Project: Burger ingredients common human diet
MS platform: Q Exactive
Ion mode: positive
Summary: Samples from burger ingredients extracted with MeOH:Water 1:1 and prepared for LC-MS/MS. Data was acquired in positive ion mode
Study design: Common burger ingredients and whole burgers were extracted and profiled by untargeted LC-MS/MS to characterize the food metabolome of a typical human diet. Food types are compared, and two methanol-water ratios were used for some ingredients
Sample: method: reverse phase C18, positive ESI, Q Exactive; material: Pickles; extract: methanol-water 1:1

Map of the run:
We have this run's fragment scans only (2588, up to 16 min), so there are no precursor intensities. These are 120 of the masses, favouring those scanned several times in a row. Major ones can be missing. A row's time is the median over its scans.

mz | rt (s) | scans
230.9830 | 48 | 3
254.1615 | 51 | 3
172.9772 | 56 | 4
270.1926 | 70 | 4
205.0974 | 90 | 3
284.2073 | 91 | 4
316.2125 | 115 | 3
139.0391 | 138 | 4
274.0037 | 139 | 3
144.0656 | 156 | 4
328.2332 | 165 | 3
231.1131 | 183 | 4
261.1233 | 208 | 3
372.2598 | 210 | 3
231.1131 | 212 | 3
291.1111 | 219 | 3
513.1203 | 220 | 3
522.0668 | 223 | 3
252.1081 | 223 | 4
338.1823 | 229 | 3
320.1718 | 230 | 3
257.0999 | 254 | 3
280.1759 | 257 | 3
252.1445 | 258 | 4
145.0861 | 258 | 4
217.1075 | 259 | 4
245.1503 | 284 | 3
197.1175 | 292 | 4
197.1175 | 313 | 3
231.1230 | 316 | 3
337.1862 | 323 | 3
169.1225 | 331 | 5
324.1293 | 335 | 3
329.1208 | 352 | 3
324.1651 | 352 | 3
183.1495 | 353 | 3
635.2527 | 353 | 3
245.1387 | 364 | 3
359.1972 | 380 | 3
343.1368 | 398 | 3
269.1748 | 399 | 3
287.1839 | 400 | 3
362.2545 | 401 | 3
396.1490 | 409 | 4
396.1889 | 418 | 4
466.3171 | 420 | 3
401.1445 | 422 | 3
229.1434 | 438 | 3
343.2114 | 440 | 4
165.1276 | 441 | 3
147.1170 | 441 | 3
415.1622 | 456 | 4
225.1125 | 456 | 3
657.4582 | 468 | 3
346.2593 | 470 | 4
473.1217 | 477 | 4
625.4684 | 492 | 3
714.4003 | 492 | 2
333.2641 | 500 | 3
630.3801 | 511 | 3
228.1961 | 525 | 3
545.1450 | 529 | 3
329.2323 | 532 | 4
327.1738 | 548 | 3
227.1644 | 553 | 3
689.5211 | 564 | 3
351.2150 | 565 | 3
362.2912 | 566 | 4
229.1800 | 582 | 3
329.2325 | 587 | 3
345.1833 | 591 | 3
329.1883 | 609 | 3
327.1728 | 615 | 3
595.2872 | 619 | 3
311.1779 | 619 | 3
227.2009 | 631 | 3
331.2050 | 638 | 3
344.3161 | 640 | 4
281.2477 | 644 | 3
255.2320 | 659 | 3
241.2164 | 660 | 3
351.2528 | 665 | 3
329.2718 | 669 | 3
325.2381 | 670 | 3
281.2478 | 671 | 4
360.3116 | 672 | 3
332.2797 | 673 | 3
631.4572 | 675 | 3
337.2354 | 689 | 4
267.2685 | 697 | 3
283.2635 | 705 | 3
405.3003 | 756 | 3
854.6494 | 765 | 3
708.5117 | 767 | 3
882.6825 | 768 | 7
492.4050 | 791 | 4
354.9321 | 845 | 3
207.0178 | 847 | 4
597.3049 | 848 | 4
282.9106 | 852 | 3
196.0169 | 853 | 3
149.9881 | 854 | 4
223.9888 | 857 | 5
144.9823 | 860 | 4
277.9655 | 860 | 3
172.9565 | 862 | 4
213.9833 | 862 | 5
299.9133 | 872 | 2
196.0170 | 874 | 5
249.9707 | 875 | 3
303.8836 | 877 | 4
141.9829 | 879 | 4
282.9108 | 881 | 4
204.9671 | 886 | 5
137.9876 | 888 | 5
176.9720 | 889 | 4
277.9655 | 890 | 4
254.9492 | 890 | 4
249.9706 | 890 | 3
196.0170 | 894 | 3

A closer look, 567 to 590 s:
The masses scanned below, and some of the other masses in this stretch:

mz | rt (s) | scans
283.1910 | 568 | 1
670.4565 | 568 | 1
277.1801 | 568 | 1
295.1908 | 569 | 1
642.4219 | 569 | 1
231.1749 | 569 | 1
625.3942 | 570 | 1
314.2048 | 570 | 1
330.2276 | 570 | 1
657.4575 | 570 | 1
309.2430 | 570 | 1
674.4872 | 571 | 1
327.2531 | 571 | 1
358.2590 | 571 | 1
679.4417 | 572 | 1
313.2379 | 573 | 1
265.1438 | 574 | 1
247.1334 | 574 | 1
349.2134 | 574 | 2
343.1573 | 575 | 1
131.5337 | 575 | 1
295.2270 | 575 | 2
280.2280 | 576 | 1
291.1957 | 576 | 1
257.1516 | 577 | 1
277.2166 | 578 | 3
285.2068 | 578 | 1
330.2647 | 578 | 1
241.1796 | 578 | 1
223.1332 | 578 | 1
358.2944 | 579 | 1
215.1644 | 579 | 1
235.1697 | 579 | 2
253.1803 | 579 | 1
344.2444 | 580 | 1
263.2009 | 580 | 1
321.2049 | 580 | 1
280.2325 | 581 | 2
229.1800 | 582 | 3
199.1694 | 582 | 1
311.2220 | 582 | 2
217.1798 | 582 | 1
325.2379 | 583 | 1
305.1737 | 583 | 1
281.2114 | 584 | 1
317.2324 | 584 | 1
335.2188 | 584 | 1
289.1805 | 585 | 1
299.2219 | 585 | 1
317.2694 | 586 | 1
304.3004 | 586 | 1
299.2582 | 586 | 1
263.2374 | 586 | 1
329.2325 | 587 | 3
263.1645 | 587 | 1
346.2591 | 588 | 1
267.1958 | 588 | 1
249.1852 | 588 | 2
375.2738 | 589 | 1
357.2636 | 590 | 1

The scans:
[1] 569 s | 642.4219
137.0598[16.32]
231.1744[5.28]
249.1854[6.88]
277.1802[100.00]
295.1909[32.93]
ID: Ion formula C34H60NO10+; adduct and structure open. This ion alone may not settle the call.
Peak formulas, by exact mass:
- 137.0598 C8H9O2+
- 231.1744 C16H23O+
- 249.1854 C16H25O2+
- 277.1802 C17H25O3+
- 295.1909 C17H27O4+

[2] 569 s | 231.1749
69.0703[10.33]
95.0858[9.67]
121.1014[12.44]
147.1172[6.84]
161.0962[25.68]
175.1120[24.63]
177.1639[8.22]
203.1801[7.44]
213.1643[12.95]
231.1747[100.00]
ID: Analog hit: Nootkatone | C=C(C)C1CCC2=CC(=O)CC(C)C2(C)C1 | [M+H]+ | delta +12.0000 | +C. That gives C16H22O ([M+H]+). The link is tentative.
Peak formulas, by exact mass:
- 69.0703 C5H9+ (C11H14O lost)
- 95.0858 C7H11+ (C9H12O lost)
- 147.1172 C11H15+ (C5H8O lost)
- 161.0962 C11H13O+ (C5H10 lost)
- 175.1120 C12H15O+ (C4H8 lost)
- 177.1639 C13H21+ (C3H2O lost)
- 203.1801 C15H23+ (CO lost)
- 213.1643 C16H21+ (H2O lost)
- 231.1747 C16H23O+ precursor

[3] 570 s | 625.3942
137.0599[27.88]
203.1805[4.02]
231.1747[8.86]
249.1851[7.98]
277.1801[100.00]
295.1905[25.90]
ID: Ion formula C34H57O10+; adduct and structure open.
Peak formulas, by exact mass:
- 137.0599 C8H9O2+
- 203.1805 C15H23+
- 231.1747 C16H23O+
- 249.1851 C16H25O2+
- 277.1801 C17H25O3+
- 295.1905 C17H27O4+

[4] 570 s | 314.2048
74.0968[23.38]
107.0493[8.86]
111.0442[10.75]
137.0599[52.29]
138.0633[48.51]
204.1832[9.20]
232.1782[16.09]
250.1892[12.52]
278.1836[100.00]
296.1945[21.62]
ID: Ion formula probably C17H29O5+. The selected precursor is its M+1 isotope peak.

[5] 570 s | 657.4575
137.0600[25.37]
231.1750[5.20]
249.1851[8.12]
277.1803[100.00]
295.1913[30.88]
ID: No confident formula. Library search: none.

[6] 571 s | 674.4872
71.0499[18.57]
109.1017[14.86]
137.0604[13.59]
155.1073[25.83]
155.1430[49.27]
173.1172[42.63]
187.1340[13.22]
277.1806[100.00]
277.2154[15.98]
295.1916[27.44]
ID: By mass alone: 173.1172 C9H17O3+, 155.1430 C10H19O+, 155.1073 C9H15O2+, 137.0604 C8H9O2+, 109.1017 C8H13+, 71.0499 C4H7O+. No confident formula. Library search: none.

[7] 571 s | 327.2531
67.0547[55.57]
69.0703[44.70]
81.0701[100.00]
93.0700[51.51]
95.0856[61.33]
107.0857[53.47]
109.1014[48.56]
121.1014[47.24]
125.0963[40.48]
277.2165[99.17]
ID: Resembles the [M+H-H2O]+ spectrum of FA 18:1;O methyl ester (m/z 295.2632); the precursor differs by +O2. That gives C19H35O4+. The link is tentative.
Peak formulas, by exact mass:
- 67.0547 C5H7+
- 69.0703 C5H9+
- 81.0701 C6H9+
- 93.0700 C7H9+
- 95.0856 C7H11+
- 107.0857 C8H11+
- 109.1014 C8H13+
- 125.0963 C8H13O+
- 277.2165 C18H29O2+

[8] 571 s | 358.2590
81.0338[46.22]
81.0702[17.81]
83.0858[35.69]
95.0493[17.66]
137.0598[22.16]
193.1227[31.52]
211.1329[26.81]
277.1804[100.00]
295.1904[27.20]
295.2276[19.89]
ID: Ion formula probably C19H36NO5+. A better scan would help confirm this.
Peak formulas, by exact mass:
- 81.0338 C5H5O+
- 81.0702 C6H9+
- 83.0858 C6H11+
- 95.0493 C6H7O+
- 137.0598 C8H9O2+
- 193.1227 C12H17O2+
- 211.1329 C12H19O3+ (C7H17NO2 lost)
- 277.1804 C17H25O3+
- 295.1904 C17H27O4+
- 295.2276 C18H31O3+ (CH5NO2 lost)

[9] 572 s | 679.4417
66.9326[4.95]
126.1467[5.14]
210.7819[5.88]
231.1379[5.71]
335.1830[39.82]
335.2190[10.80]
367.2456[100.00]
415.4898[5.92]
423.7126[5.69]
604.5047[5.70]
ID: Candidate ion formulas, none certain: C36H64NaO10+ 0.09. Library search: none.

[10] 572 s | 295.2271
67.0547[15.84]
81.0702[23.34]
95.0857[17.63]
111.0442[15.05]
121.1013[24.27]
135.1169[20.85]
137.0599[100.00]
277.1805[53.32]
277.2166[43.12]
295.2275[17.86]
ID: Ion formula C18H31O3+; adduct and structure open.
Peak formulas, by exact mass:
- 67.0547 C5H7+
- 81.0702 C6H9+
- 95.0857 C7H11+
- 111.0442 C6H7O2+ (C12H24O lost)
- 137.0599 C8H9O2+ (C10H22O lost)
- 277.2166 C18H29O2+ (H2O lost)
- 295.2275 C18H31O3+ precursor

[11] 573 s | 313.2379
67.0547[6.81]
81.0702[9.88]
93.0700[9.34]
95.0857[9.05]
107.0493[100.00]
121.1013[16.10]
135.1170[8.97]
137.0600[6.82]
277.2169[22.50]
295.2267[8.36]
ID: C18H33O4+; most likely C18H32O4 as [M+H]+. No structure assigned.
Peak formulas, by exact mass:
- 67.0547 C5H7+
- 81.0702 C6H9+
- 93.0700 C7H9+
- 95.0857 C7H11+
- 107.0493 C7H7O+
- 137.0600 C8H9O2+
- 277.2169 C18H29O2+ (2 H2O lost)
- 295.2267 C18H31O3+ (H2O lost)

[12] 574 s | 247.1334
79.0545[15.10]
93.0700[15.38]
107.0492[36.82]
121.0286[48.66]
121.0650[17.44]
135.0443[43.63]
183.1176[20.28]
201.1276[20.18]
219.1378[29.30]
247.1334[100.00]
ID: Ion formula probably C15H19O3+.
Peak formulas, by exact mass:
- 79.0545 C6H7+ (C9H12O3 lost)
- 93.0700 C7H9+ (C8H10O3 lost)
- 107.0492 C7H7O+ (C8H12O2 lost)
- 121.0286 C7H5O2+ (C8H14O lost)
- 121.0650 C8H9O+ (C7H10O2 lost)
- 135.0443 C8H7O2+ (C7H12O lost)
- 183.1176 C14H15+ (CH2O2 + H2O lost)
- 201.1276 C14H17O+ (CH2O2 lost)
- 219.1378 C14H19O2+ (CO lost)
- 247.1334 C15H19O3+ precursor

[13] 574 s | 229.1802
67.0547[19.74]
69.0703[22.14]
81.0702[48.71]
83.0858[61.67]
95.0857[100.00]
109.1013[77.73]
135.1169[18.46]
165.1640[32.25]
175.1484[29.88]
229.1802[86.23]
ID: Ion formula C13H25O3+; adduct and structure open.
Peak formulas, by exact mass:
- 67.0547 C5H7+ (C8H18O3 lost)
- 69.0703 C5H9+ (C8H16O3 lost)
- 81.0702 C6H9+ (C7H16O3 lost)
- 83.0858 C6H11+ (C7H14O3 lost)
- 95.0857 C7H11+ (C6H14O3 lost)
- 109.1013 C8H13+ (C5H12O3 lost)
- 165.1640 C12H21+ (CH2O2 + H2O lost)
- 175.1484 C13H19+ (3 H2O lost)
- 229.1802 C13H25O3+ precursor

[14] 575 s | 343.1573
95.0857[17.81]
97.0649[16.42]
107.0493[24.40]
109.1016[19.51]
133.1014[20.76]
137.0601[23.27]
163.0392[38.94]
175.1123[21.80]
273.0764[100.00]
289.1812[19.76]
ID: By mass alone: 137.0601 C8H9O2+, 109.1016 C8H13+, 107.0493 C7H7O+, 97.0649 C6H9O+, 95.0857 C7H11+. No confident formula. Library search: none.

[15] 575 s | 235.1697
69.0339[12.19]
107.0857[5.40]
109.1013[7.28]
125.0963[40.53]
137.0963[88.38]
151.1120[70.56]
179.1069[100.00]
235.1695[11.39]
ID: Ion formula C15H23O2+; adduct and structure open.
Peak formulas, by exact mass:
- 69.0339 C4H5O+ (C11H18O lost)
- 107.0857 C8H11+ (C7H12O2 lost)
- 109.1013 C8H13+ (C7H10O2 lost)
- 125.0963 C8H13O+ (C7H10O lost)
- 137.0963 C9H13O+ (C6H10O lost)
- 151.1120 C10H15O+ (C5H8O lost)
- 179.1069 C11H15O2+ (C4H8 lost)
- 235.1695 C15H23O2+ precursor

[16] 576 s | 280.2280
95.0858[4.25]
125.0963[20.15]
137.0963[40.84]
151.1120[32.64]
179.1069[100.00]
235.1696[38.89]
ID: Ion formula probably C17H30NO2+.
Peak formulas, by exact mass:
- 95.0858 C7H11+ (C10H19NO2 lost)
- 125.0963 C8H13O+ (C9H17NO lost)
- 137.0963 C9H13O+ (C8H17NO lost)
- 151.1120 C10H15O+ (C7H15NO lost)
- 179.1069 C11H15O2+ (C6H15N lost)
- 235.1696 C15H23O2+ (C2H7N lost)

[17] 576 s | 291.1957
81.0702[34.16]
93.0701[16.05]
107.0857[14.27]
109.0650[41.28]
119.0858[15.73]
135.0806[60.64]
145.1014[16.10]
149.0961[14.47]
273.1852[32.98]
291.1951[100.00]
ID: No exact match. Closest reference: FA 18:3;O ([M+H-H2O]+ 277.2162), shifted by +13.9793 (+O -H2). Ion formula C18H27O3+. Most simply CH2 oxidized to a carbonyl, position undetermined. The scaffold is a hypothesis.
Peak formulas, by exact mass:
- 81.0702 C6H9+
- 93.0701 C7H9+ (C11H18O3 lost)
- 107.0857 C8H11+ (C10H16O3 lost)
- 109.0650 C7H9O+ (C11H18O2 lost)
- 119.0858 C9H11+ (C9H16O3 lost)
- 135.0806 C9H11O+ (C9H16O2 lost)
- 145.1014 C11H13+ (C7H14O3 lost)
- 149.0961 C10H13O+ (C8H14O2 lost)
- 273.1852 C18H25O2+ (H2O lost)
- 291.1951 C18H27O3+ precursor

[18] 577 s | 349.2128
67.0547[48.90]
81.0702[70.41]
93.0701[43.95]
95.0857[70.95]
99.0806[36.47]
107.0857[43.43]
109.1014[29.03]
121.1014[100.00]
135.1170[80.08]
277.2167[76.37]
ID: By mass alone: 109.1014 C8H13+, 107.0857 C8H11+, 99.0806 C6H11O+, 95.0857 C7H11+, 93.0701 C7H9+, 81.0702 C6H9+, 67.0547 C5H7+. No confident formula. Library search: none.

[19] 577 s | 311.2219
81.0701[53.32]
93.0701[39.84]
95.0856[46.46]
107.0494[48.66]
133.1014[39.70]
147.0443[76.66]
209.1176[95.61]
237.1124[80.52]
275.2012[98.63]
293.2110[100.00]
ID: Ion formula C18H31O4+; adduct and structure open. Likely class: Fatty Acyls.
Peak formulas, by exact mass:
- 81.0701 C6H9+
- 93.0701 C7H9+
- 95.0856 C7H11+
- 107.0494 C7H7O+
- 147.0443 C9H7O2+
- 209.1176 C12H17O3+ (C6H14O lost)
- 275.2012 C18H27O2+ (2 H2O lost)
- 293.2110 C18H29O3+ (H2O lost)

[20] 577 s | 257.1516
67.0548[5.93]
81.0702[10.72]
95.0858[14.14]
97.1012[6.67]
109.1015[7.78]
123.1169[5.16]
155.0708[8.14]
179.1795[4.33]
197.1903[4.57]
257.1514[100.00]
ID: Ion formula C15H22NaO2+; adduct and structure open. This ion alone may not settle the call.
Peak formulas, by exact mass:
- 67.0548 C5H7+ (C10H15NaO2 lost)
- 81.0702 C6H9+ (C9H13NaO2 lost)
- 95.0858 C7H11+ (C8H11NaO2 lost)
- 97.1012 C7H13+ (C8H9NaO2 lost)
- 109.1015 C8H13+ (C7H9NaO2 lost)
- 123.1169 C9H15+ (C6H7NaO2 lost)
- 257.1514 C15H22NaO2+ precursor

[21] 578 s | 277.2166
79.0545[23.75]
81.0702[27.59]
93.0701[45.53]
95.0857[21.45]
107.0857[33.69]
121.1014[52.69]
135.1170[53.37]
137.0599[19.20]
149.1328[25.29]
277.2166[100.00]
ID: Ion formula C18H29O2+; adduct and structure open.
Peak formulas, by exact mass:
- 79.0545 C6H7+ (C12H22O2 lost)
- 81.0702 C6H9+ (C12H20O2 lost)
- 93.0701 C7H9+ (C11H20O2 lost)
- 95.0857 C7H11+ (C11H18O2 lost)
- 107.0857 C8H11+ (C10H18O2 lost)
- 137.0599 C8H9O2+ (C10H20 lost)
- 149.1328 C11H17+ (C7H12O2 lost)
- 277.2166 C18H29O2+ precursor

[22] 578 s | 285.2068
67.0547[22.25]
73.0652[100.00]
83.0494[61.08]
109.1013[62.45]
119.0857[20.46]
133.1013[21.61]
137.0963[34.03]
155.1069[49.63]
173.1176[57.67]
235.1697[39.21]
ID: Ion formula C16H29O4+; adduct and structure open.
Peak formulas, by exact mass:
- 67.0547 C5H7+
- 73.0652 C4H9O+
- 83.0494 C5H7O+
- 109.1013 C8H13+ (C8H16O4 lost)
- 119.0857 C9H11+
- 137.0963 C9H13O+ (C7H16O3 lost)
- 155.1069 C9H15O2+ (C7H14O2 lost)
- 173.1176 C9H17O3+ (C7H12O lost)
- 235.1697 C15H23O2+

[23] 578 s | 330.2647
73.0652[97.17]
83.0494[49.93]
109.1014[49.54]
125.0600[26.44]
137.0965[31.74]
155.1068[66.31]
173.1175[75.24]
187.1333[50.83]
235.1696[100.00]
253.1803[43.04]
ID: C18H36NO4+; most likely C18H32O4 as [M+NH4]+. No structure assigned.
Peak formulas, by exact mass:
- 73.0652 C4H9O+
- 83.0494 C5H7O+
- 109.1014 C8H13+
- 125.0600 C7H9O2+
- 137.0965 C9H13O+
- 155.1068 C9H15O2+ (C9H21NO2 lost)
- 173.1175 C9H17O3+ (C9H19NO lost)
- 187.1333 C10H19O3+ (C8H17NO lost)
- 235.1696 C15H23O2+
- 253.1803 C15H25O3+

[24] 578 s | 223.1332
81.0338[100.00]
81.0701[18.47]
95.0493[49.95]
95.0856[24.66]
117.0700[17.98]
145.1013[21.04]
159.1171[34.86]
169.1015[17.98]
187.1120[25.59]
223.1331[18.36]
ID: Ion formula C13H19O3+; adduct and structure open. Possibly formed in the source.
Peak formulas, by exact mass:
- 81.0338 C5H5O+ (C8H14O2 lost)
- 81.0701 C6H9+ (C7H10O3 lost)
- 95.0493 C6H7O+ (C7H12O2 lost)
- 95.0856 C7H11+ (C6H8O3 lost)
- 117.0700 C9H9+ (C4H10O3 lost)
- 145.1013 C11H13+ (C2H6O3 lost)
- 159.1171 C12H15+ (CH2O2 + H2O lost)
- 169.1015 C13H13+ (3 H2O lost)
- 187.1120 C13H15O+ (2 H2O lost)
- 223.1331 C13H19O3+ precursor

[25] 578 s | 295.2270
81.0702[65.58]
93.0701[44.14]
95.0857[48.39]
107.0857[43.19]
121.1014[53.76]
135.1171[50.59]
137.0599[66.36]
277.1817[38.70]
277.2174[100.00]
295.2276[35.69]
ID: Ion formula C18H31O3+; adduct and structure open.
Peak formulas, by exact mass:
- 81.0702 C6H9+
- 93.0701 C7H9+
- 95.0857 C7H11+
- 107.0857 C8H11+ (C10H20O3 lost)
- 137.0599 C8H9O2+ (C10H22O lost)
- 277.2174 C18H29O2+ (H2O lost)
- 295.2276 C18H31O3+ precursor

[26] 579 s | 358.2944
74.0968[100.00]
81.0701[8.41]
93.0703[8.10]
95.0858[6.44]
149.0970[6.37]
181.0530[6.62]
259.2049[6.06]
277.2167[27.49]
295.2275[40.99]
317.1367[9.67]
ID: By mass alone: 95.0858 C7H11+, 93.0703 C7H9+, 81.0701 C6H9+, 74.0968 C4H12N+. Candidate ion formulas, none certain: C20H40NO4+ 0.50. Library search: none.

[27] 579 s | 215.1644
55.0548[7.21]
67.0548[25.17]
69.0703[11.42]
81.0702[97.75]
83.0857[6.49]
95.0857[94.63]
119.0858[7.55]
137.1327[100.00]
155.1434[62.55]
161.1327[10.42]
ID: C12H23O3+; most likely C12H22O3 as [M+H]+. No structure assigned.
Peak formulas, by exact mass:
- 55.0548 C4H7+ (C8H16O3 lost)
- 67.0548 C5H7+ (C7H16O3 lost)
- 69.0703 C5H9+ (C7H14O3 lost)
- 81.0702 C6H9+ (C6H14O3 lost)
- 83.0857 C6H11+ (C6H12O3 lost)
- 95.0857 C7H11+ (C5H12O3 lost)
- 119.0858 C9H11+
- 137.1327 C10H17+ (C2H6O3 lost)
- 155.1434 C10H19O+ (C2H4O2 lost)
- 161.1327 C12H17+ (3 H2O lost)

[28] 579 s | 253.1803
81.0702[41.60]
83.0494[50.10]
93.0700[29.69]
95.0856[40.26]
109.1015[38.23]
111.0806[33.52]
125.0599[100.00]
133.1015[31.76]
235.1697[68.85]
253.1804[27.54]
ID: Ion formula C15H25O3+; adduct and structure open.
Peak formulas, by exact mass:
- 81.0702 C6H9+ (C9H16O3 lost)
- 83.0494 C5H7O+ (C10H18O2 lost)
- 93.0700 C7H9+ (C8H16O3 lost)
- 95.0856 C7H11+ (C8H14O3 lost)
- 109.1015 C8H13+ (C7H12O3 lost)
- 111.0806 C7H11O+ (C8H14O2 lost)
- 125.0599 C7H9O2+ (C8H16O lost)
- 235.1697 C15H23O2+ (H2O lost)
- 253.1804 C15H25O3+ precursor

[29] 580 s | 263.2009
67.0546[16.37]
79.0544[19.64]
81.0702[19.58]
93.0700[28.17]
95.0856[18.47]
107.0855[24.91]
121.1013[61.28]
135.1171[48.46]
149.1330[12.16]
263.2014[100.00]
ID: Ion formula C17H27O2+; adduct and structure open.
Peak formulas, by exact mass:
- 67.0546 C5H7+ (C12H20O2 lost)
- 79.0544 C6H7+ (C11H20O2 lost)
- 81.0702 C6H9+ (C11H18O2 lost)
- 93.0700 C7H9+ (C10H18O2 lost)
- 95.0856 C7H11+ (C10H16O2 lost)
- 107.0855 C8H11+ (C9H16O2 lost)
- 149.1330 C11H17+ (C6H10O2 lost)
- 263.2014 C17H27O2+ precursor

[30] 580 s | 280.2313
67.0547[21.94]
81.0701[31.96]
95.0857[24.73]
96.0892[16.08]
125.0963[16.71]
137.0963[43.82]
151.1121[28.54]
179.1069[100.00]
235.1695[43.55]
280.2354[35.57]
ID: By mass alone: 67.0547 C5H7+. No confident formula. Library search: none.

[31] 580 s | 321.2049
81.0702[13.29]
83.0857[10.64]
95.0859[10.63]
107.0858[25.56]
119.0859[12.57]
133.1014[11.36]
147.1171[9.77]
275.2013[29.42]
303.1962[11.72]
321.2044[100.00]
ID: By mass alone: 147.1171 C11H15+, 119.0859 C9H11+, 107.0858 C8H11+, 95.0859 C7H11+, 83.0857 C6H11+, 81.0702 C6H9+. No confident formula. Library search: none.

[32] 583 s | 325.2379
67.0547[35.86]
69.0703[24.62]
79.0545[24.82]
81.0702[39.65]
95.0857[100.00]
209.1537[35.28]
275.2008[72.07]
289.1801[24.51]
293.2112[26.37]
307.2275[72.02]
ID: Ion formula C19H33O4+; adduct and structure open.
Peak formulas, by exact mass:
- 67.0547 C5H7+
- 69.0703 C5H9+
- 79.0545 C6H7+
- 81.0702 C6H9+
- 95.0857 C7H11+
- 209.1537 C13H21O2+ (C6H12O2 lost)
- 275.2008 C18H27O2+
- 293.2112 C18H29O3+ (CH4O lost)
- 307.2275 C19H31O3+ (H2O lost)

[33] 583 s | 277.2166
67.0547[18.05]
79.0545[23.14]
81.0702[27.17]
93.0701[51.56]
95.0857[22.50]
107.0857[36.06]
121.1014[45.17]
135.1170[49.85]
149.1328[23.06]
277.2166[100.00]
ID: Ion formula C18H29O2+; adduct and structure open.
Peak formulas, by exact mass:
- 67.0547 C5H7+
- 79.0545 C6H7+ (C12H22O2 lost)
- 81.0702 C6H9+ (C12H20O2 lost)
- 93.0701 C7H9+ (C11H20O2 lost)
- 95.0857 C7H11+ (C11H18O2 lost)
- 107.0857 C8H11+ (C10H18O2 lost)
- 149.1328 C11H17+ (C7H12O2 lost)
- 277.2166 C18H29O2+ precursor

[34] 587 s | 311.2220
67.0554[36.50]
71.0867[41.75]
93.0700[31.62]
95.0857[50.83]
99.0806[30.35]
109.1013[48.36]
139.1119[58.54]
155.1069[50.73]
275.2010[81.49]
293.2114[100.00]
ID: Ion formula C18H31O4+; adduct and structure open.
Peak formulas, by exact mass:
- 93.0700 C7H9+
- 95.0857 C7H11+
- 99.0806 C6H11O+
- 109.1013 C8H13+
- 139.1119 C9H15O+ (C9H16O3 lost)
- 155.1069 C9H15O2+ (C9H16O2 lost)
- 275.2010 C18H27O2+ (2 H2O lost)
- 293.2114 C18H29O3+ (H2O lost)

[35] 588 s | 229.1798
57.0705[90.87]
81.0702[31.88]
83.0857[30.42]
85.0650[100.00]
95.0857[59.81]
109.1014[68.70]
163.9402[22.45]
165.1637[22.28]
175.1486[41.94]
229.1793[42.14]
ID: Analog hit: 12-Hydroxy lauric acid | O=C(O)CCCCCCCCCCCO | [M+H]+ | delta +12.0000 | +C. Ion C13H25O3+, neutral C13H24O3. The link is tentative.
Peak formulas, by exact mass:
- 57.0705 C4H9+ (C9H16O3 lost)
- 81.0702 C6H9+ (C7H16O3 lost)
- 83.0857 C6H11+ (C7H14O3 lost)
- 85.0650 C5H9O+ (C8H16O2 lost)
- 95.0857 C7H11+ (C6H14O3 lost)
- 109.1014 C8H13+ (C5H12O3 lost)
- 175.1486 C13H19+ (3 H2O lost)
- 229.1793 C13H25O3+ precursor

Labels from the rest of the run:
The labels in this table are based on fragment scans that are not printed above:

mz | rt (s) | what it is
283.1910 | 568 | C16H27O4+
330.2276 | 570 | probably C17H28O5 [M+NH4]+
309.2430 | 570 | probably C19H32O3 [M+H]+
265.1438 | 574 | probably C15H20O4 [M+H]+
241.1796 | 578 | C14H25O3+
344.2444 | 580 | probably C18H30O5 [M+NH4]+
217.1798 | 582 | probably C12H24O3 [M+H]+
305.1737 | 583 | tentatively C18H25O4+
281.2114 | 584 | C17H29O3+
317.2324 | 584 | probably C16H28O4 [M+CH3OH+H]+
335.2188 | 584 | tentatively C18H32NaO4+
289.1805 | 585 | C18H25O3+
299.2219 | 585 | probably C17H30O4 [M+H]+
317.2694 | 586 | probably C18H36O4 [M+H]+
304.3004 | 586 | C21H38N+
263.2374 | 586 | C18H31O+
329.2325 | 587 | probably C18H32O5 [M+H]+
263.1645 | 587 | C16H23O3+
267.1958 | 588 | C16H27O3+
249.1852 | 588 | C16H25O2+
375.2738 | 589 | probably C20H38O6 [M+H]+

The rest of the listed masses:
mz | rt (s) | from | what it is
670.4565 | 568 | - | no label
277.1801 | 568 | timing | probably [M+H-2H2O]+ of the molecule that gives 330.2276 (C17H28O5)
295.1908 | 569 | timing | probably [M+H-H2O]+ of the molecule that gives 330.2276 (C17H28O5)
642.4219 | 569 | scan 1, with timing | probably [2M+NH4]+ of the molecule that gives 330.2276 (C17H28O5)
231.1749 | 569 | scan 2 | probably C16H22O [M+H]+
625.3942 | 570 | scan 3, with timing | probably [2M+H]+ of the molecule that gives 330.2276 (C17H28O5)
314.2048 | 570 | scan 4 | perhaps an isotope peak of C17H29O5+
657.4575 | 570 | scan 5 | no label
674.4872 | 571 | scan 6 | no label
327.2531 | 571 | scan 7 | C19H35O4+
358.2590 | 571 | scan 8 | tentatively C19H36NO5+
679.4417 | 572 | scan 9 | no label
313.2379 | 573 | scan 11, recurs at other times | probably C18H32O4 [M+H]+ (perhaps background, or a peak's tail)
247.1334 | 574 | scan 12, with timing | probably [M+H-H2O]+ of the molecule that gives 265.1438 (C15H20O4)
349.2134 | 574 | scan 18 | no label
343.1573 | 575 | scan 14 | no label
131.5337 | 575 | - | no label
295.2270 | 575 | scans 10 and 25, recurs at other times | C18H31O3+ (perhaps background, or a peak's tail)
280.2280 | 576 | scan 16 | tentatively C17H30NO2+
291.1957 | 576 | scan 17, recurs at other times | C18H27O3+ (perhaps background, or a peak's tail)
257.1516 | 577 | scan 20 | probably C15H22NaO2+
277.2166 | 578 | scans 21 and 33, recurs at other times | C18H29O2+ (perhaps background, or a peak's tail)
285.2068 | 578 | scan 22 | C16H29O4+
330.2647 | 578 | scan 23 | probably C18H32O4 [M+NH4]+
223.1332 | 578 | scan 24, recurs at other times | C13H19O3+ (perhaps background, or a peak's tail)
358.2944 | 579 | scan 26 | no label
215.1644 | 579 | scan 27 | probably C12H22O3 [M+H]+
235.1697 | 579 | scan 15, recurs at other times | C15H23O2+ (perhaps background, or a peak's tail)
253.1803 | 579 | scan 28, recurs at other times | C15H25O3+ (perhaps background, or a peak's tail)
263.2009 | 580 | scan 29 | C17H27O2+
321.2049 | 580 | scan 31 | no label
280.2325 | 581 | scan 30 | no label
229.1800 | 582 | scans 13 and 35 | probably C13H24O3 [M+H]+
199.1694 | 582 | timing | probably [M+H-H2O]+ of the molecule that gives 217.1798 (C12H24O3)
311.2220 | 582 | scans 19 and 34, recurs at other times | C18H31O4+ (perhaps background, or a peak's tail)
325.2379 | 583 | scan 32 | C19H33O4+
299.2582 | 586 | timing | probably [M+H-H2O]+ of the molecule that gives 317.2694 (C18H36O4)
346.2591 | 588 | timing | probably [M+NH4]+ of the molecule that gives 329.2325 (C18H32O5)
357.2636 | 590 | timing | probably [M+H-H2O]+ of the molecule that gives 375.2738 (C20H38O6)

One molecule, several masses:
- At 570 s, 5 masses probably come from one molecule, C17H28O5: 330.2276 [M+NH4]+, 295.1908 [M+H-H2O]+, 277.1801 [M+H-2H2O]+, 625.3942 [2M+H]+ and 642.4219 [2M+NH4]+.
- At 574 s, 2 masses probably come from one molecule, C15H20O4: 265.1438 [M+H]+ and 247.1334 [M+H-H2O]+.
- At 582 s, 2 masses probably come from one molecule, C12H24O3: 217.1798 [M+H]+ and 199.1694 [M+H-H2O]+.
- At 586 s, 2 masses probably come from one molecule, C18H36O4: 317.2694 [M+H]+ and 299.2582 [M+H-H2O]+.
- At 587 s, 2 masses probably come from one molecule, C18H32O5: 329.2325 [M+H]+ and 346.2591 [M+NH4]+.
- At 589 s, 2 masses probably come from one molecule, C20H38O6: 375.2738 [M+H]+ and 357.2636 [M+H-H2O]+.